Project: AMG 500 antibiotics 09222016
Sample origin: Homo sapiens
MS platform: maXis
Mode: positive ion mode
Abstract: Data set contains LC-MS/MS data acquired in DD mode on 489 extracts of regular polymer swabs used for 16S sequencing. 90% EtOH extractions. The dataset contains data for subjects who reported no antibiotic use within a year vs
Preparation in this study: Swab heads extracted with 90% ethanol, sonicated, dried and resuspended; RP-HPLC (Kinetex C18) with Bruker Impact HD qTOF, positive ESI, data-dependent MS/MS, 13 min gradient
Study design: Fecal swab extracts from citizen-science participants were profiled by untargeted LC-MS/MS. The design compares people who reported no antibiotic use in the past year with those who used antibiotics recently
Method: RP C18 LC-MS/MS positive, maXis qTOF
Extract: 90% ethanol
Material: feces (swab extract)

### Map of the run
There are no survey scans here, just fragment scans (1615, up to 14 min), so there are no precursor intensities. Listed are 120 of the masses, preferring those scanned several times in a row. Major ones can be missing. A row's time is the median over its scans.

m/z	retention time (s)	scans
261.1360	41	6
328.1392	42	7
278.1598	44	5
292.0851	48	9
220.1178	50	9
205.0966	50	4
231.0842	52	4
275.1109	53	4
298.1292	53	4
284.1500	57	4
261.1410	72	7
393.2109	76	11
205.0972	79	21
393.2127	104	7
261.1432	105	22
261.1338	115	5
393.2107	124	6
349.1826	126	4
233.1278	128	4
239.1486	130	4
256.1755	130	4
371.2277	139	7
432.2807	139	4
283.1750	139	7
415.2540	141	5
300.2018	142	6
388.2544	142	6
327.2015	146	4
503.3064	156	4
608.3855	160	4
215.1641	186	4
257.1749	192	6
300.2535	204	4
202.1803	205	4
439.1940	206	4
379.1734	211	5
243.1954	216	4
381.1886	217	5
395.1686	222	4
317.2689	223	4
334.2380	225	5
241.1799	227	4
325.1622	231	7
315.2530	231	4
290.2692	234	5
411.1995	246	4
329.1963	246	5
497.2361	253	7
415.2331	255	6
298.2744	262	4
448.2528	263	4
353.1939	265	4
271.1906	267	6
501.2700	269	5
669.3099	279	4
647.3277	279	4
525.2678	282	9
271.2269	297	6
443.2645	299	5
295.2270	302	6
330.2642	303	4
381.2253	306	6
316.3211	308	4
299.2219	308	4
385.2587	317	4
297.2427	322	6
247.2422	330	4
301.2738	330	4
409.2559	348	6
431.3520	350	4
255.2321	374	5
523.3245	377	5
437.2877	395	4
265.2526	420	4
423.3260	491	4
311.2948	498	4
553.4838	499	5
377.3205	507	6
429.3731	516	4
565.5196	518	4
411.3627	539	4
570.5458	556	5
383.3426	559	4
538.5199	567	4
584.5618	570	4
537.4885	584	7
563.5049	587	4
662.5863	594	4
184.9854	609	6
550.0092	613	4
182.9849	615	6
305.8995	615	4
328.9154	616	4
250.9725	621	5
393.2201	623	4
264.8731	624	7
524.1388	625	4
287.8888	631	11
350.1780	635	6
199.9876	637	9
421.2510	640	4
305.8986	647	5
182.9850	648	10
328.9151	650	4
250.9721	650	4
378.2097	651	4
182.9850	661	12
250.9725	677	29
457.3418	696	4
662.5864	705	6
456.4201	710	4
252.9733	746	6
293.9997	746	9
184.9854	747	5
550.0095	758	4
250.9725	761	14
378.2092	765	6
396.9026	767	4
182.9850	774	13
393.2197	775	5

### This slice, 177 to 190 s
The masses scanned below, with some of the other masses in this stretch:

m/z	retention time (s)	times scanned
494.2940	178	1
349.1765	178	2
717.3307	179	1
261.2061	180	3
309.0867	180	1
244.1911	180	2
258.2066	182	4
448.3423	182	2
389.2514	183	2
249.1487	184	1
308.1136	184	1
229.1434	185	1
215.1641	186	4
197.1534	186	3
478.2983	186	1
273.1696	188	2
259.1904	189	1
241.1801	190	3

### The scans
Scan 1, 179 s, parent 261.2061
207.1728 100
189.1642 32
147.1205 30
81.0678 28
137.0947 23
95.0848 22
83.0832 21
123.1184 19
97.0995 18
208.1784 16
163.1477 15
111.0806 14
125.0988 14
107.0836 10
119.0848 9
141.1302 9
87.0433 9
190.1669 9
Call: Ion formula C14H29O4+; adduct and structure open.

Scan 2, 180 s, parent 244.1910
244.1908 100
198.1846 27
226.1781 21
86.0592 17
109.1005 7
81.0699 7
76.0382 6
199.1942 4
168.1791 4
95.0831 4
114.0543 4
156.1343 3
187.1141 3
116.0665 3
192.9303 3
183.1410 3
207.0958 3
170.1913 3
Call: C13H26NO3+; most likely C13H25NO3 as [M+H]+. No structure assigned. Confidence 0.71.
Annotated peaks: 76.0382 C2H6NO2+ | 81.0699 C6H9+ | 86.0592 C4H8NO+ | 109.1005 C8H13+ | 114.0543 C5H8NO2+ | 198.1846 C12H24NO+ (CH2O2 lost) | 244.1908 C13H26NO3+ (precursor)

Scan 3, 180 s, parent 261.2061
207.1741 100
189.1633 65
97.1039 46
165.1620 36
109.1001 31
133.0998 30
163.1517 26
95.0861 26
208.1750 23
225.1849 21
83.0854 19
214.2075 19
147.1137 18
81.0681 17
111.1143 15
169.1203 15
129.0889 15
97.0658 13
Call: Ion formula C14H29O4+; adduct and structure open.

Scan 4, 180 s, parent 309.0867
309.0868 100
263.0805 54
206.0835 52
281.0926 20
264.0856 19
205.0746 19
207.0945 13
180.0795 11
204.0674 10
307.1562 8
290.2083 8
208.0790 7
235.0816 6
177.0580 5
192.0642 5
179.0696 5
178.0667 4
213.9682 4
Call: C17H13N2O4+; most likely C17H12N2O4 as [M+H]+. No structure assigned. Confidence 0.83.
Annotated peaks: 180.0795 C13H10N+ | 204.0674 C14H8N2+• | 205.0746 C14H9N2+ | 206.0835 C14H10N2+• | 263.0805 C16H11N2O2+ (CH2O2 lost) | 309.0868 C17H13N2O4+ (precursor)
Ranked candidates for C17H12N2O4 [M+H]+: 0.46 Flazin, O=C(O)c1cc2c([nH]c3ccccc32)c(-c2ccc(CO)o2)n1 | 0.54 not listed

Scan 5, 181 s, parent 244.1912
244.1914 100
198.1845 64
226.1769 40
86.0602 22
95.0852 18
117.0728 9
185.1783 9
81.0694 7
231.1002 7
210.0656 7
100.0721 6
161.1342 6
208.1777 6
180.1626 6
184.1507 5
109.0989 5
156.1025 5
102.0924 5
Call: C13H26NO3+; most likely C13H25NO3 as [M+H]+. No structure assigned. Confidence 0.75.
Annotated peaks: 81.0694 C6H9+ | 86.0602 C4H8NO+ | 95.0852 C7H11+ | 198.1845 C12H24NO+ (CH2O2 lost) | 244.1914 C13H26NO3+ (precursor)

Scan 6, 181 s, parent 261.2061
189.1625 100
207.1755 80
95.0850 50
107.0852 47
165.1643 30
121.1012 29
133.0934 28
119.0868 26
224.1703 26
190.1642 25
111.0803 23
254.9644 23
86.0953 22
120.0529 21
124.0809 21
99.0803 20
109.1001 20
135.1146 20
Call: Low-mass fragments fit 99.0803 C6H11O+.

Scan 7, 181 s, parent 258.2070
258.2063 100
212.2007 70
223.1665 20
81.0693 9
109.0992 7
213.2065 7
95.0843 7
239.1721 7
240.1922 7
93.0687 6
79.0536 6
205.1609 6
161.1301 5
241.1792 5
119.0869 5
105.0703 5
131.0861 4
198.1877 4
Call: Best ion formula, uncertain: C14H28NO3+. Confidence 0.77.
Annotated peaks: 79.0536 C6H7+ | 81.0693 C6H9+ | 93.0687 C7H9+ | 95.0843 C7H11+ | 105.0703 C8H9+ | 212.2007 C13H26NO+ (CH2O2 lost) | 241.1792 C14H25O3+ (NH3 lost) | 258.2063 C14H28NO3+ (precursor)

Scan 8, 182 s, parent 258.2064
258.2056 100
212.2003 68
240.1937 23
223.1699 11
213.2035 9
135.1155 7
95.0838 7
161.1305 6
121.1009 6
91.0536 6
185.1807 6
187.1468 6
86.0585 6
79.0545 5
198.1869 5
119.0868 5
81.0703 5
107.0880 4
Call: Ion formula C14H28NO3+; adduct and structure open. Confidence 0.98.
Annotated peaks: 79.0545 C6H7+ | 81.0703 C6H9+ | 91.0536 C7H7+ | 121.1009 C9H13+ | 135.1155 C10H15+ | 187.1468 C14H19+ | 212.2003 C13H26NO+ (CH2O2 lost) | 258.2056 C14H28NO3+ (precursor)

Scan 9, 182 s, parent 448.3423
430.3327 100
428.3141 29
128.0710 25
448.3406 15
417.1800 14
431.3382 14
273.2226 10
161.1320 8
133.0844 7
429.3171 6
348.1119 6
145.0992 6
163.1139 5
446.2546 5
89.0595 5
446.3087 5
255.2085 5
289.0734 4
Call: Best ion formula, uncertain: C27H46NO4+. A better scan would help confirm this.

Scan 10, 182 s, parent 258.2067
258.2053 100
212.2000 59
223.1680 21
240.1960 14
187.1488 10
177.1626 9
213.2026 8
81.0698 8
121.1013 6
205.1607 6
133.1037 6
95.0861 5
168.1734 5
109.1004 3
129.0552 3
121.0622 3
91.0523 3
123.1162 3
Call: Ion formula C14H28NO3+; adduct and structure open. Confidence 0.99.
Annotated peaks: 81.0698 C6H9+ | 95.0861 C7H11+ | 109.1004 C8H13+ | 121.1013 C9H13+ | 123.1162 C9H15+ | 129.0552 C6H9O3+ | 168.1734 C11H22N+ (C3H6O3 lost) | 177.1626 C13H21+ | 212.2000 C13H26NO+ (CH2O2 lost) | 223.1680 C14H23O2+ (H2O + NH3 lost) | 258.2053 C14H28NO3+ (precursor)

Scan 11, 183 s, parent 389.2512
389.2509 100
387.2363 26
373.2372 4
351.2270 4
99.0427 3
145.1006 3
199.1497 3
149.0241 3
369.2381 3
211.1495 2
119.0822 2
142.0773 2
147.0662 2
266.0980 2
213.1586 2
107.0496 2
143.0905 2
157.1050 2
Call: Low-mass fragments fit 147.0662 C7H7N4+, 145.1006 C11H13+.

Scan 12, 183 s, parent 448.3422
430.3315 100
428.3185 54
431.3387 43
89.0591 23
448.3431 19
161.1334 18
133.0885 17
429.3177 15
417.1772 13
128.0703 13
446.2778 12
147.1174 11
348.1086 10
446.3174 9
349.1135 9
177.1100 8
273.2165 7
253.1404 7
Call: Ion formula C27H46NO4+; adduct and structure open. Confidence 0.97. Class: Steroids and steroid derivatives.
Annotated peaks: 128.0703 C6H10NO2+ | 430.3315 C27H44NO3+ (H2O lost) | 431.3387 C27H45NO3+• | 448.3431 C27H46NO4+ (precursor)

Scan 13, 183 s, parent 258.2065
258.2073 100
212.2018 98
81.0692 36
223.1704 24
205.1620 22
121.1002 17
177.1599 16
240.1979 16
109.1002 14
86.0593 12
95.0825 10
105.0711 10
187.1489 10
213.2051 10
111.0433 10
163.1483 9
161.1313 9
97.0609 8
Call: Low-mass fragments fit 86.0593 C4H8NO+, 81.0692 C6H9+.

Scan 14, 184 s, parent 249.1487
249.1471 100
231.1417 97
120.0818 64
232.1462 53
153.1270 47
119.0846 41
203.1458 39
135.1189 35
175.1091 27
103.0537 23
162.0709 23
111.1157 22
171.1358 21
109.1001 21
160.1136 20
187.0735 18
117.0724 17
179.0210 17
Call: Low-mass fragments fit 153.1270 C10H17O+, 119.0846 C9H11+, 103.0537 C8H7+.

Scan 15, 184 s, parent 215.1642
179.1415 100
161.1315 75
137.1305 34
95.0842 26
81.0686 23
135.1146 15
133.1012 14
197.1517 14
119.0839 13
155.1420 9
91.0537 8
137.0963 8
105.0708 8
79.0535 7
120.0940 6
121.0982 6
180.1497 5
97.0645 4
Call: Ion formula C12H23O3+; adduct and structure open. This ion alone may not settle the call. Confidence 0.98.
Annotated peaks: 79.0535 C6H7+ | 91.0537 C7H7+ | 133.1012 C10H13+ | 137.0963 C9H13O+ | 155.1420 C10H19O+ (C2H4O2 lost) | 161.1315 C12H17+ (3 H2O lost) | 179.1415 C12H19O+ (2 H2O lost)

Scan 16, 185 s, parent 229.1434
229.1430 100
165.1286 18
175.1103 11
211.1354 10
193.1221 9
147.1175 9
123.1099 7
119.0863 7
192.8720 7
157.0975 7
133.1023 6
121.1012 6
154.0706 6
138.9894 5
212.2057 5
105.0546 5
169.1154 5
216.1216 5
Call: Best ion formula, uncertain: C12H21O4+.

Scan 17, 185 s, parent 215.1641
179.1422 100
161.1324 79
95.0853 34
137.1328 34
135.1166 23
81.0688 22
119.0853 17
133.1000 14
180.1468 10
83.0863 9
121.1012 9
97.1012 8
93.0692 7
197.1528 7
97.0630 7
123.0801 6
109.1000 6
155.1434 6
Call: C12H23O3+; most likely C12H22O3 as [M+H]+. No structure assigned. Confidence 0.82.
Annotated peaks: 81.0688 C6H9+ | 93.0692 C7H9+ | 95.0853 C7H11+ | 97.1012 C7H13+ | 109.1000 C8H13+ | 119.0853 C9H11+ | 121.1012 C9H13+ | 133.1000 C10H13+ | 135.1166 C10H15+ | 137.1328 C10H17+ (C2H6O3 lost) | 155.1434 C10H19O+ (C2H4O2 lost) | 161.1324 C12H17+ (3 H2O lost) | 179.1422 C12H19O+ (2 H2O lost) | 197.1528 C12H21O2+ (H2O lost)

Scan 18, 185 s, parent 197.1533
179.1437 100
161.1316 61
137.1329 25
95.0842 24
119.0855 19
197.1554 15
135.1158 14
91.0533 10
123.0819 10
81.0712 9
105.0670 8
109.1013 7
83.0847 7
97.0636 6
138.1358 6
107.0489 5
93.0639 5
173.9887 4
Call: Elutes with scan 17, and together they fit one molecule, C12H22O3, as [M+H]+ there and [M+H-H2O]+ here. That would make the ion C12H21O2+.

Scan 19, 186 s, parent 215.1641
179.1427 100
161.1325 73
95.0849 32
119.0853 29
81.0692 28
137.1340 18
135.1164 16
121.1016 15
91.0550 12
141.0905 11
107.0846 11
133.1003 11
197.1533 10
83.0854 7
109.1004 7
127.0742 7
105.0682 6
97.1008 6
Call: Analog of 3-hydroxylauric acid (CCCCCCCCCC(O)CC(=O)O); mass difference -2.0157, -H2. That gives C12H22O3 ([M+H]+). Reads as two fewer hydrogens (one more ring or double bond). The link is tentative.
Annotated peaks: 81.0692 C6H9+ | 83.0854 C6H11+ | 95.0849 C7H11+ | 97.1008 C7H13+ | 107.0846 C8H11+ | 109.1004 C8H13+ | 119.0853 C9H11+ | 121.1016 C9H13+ | 127.0742 C7H11O2+ (C5H12O lost) | 133.1003 C10H13+ | 135.1164 C10H15+ | 141.0905 C8H13O2+ (C4H10O lost) | 161.1325 C12H17+ (3 H2O lost) | 179.1427 C12H19O+ (2 H2O lost) | 197.1533 C12H21O2+ (H2O lost)

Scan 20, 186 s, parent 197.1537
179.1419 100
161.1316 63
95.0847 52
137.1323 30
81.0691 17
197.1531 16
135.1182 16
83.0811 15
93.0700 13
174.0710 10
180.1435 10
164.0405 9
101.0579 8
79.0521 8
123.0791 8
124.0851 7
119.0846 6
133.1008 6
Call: Appears at about the same time as scan 17, and together they fit one molecule, C12H22O3, as [M+H]+ there and [M+H-H2O]+ here. So this ion is probably C12H21O2+.
Annotated peaks: 81.0691 C6H9+ | 93.0700 C7H9+ | 95.0847 C7H11+ | 119.0846 C9H11+ | 123.0791 C8H11O+ (C4H10O lost) | 133.1008 C10H13+ | 137.1323 C10H17+ (C2H4O2 lost) | 161.1316 C12H17+ (2 H2O lost) | 179.1419 C12H19O+ (H2O lost) | 197.1531 C12H21O2+ (precursor)

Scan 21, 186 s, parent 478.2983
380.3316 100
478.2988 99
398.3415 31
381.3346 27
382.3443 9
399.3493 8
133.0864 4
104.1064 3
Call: Best ion formula, uncertain: C27H44NO4S+.

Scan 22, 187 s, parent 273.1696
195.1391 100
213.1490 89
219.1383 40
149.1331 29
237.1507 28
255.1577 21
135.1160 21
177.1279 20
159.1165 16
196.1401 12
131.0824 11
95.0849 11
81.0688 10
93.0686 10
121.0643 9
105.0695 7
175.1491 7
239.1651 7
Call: Ion formula C14H25O5+; adduct and structure open. This ion alone may not settle the call.

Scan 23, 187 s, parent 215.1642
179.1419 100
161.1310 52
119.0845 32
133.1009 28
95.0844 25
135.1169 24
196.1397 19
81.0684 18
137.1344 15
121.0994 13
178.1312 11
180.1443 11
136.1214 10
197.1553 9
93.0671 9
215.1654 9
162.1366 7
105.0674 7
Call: Ion formula C12H23O3+; adduct and structure open. This ion alone may not settle the call. Confidence 0.98.
Annotated peaks: 95.0844 C7H11+ | 119.0845 C9H11+ | 133.1009 C10H13+ | 135.1169 C10H15+ | 161.1310 C12H17+ (3 H2O lost) | 179.1419 C12H19O+ (2 H2O lost) | 215.1654 C12H23O3+ (precursor)

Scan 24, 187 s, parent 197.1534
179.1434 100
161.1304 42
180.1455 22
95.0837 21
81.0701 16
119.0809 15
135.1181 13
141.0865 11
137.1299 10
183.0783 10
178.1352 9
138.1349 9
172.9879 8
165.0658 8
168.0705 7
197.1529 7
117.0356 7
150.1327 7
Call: Elutes with scan 17, and the two masses fit one molecule, C12H22O3, as [M+H]+ there and [M+H-H2O]+ here. The ion is then C12H21O2+.

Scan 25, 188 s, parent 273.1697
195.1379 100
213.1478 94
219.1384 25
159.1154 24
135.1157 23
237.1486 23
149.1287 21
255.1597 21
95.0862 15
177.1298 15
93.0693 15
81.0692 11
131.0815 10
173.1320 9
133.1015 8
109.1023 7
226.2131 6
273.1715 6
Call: C14H25O5+; most likely C14H24O5 as [M+H]+. No structure assigned. Confidence 0.84.
Annotated peaks: 81.0692 C6H9+ | 93.0693 C7H9+ | 133.1015 C10H13+ | 135.1157 C10H15+ | 159.1154 C12H15+ | 173.1320 C13H17+ | 195.1379 C12H19O2+ (C2H6O3 lost) | 213.1478 C12H21O3+ (C2H4O2 lost) | 237.1486 C14H21O3+ (2 H2O lost) | 273.1715 C14H25O5+ (precursor)
Ranked candidates for C14H24O5 [M+H]+: 0.34 8-[5-(carboxymethyl)oxolan-2-yl]octanoic acid, O=C(O)CCCCCCCC1CCC(CC(=O)O)O1 | 0.66 not listed

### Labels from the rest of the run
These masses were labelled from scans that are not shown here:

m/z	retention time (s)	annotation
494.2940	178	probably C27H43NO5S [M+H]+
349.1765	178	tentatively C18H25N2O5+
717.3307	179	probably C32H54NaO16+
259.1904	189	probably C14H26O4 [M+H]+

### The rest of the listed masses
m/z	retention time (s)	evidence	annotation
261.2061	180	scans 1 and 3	probably C14H29O4+
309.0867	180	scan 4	probably C17H12N2O4 [M+H]+
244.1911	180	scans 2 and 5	probably C13H25NO3 [M+H]+
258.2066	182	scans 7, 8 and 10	tentatively C14H28NO3+
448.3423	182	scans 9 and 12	tentatively C27H46NO4+
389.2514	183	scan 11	unknown
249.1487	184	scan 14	unknown
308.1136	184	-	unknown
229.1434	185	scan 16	tentatively C12H21O4+
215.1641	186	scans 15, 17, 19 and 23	probably C12H22O3 [M+H]+
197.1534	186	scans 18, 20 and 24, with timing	probably [M+H-H2O]+ of the molecule that gives 215.1641 (C12H22O3)
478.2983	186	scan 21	tentatively C27H44NO4S+
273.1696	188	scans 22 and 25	probably C14H24O5 [M+H]+
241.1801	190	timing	probably [M+H-H2O]+ of the molecule that gives 259.1904 (C14H26O4)

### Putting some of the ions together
- At 186 s, 2 masses probably come from one molecule, C12H22O3: 215.1641 [M+H]+ and 197.1534 [M+H-H2O]+.
- At 189 s, 2 masses probably come from one molecule, C14H26O4: 259.1904 [M+H]+ and 241.1801 [M+H-H2O]+.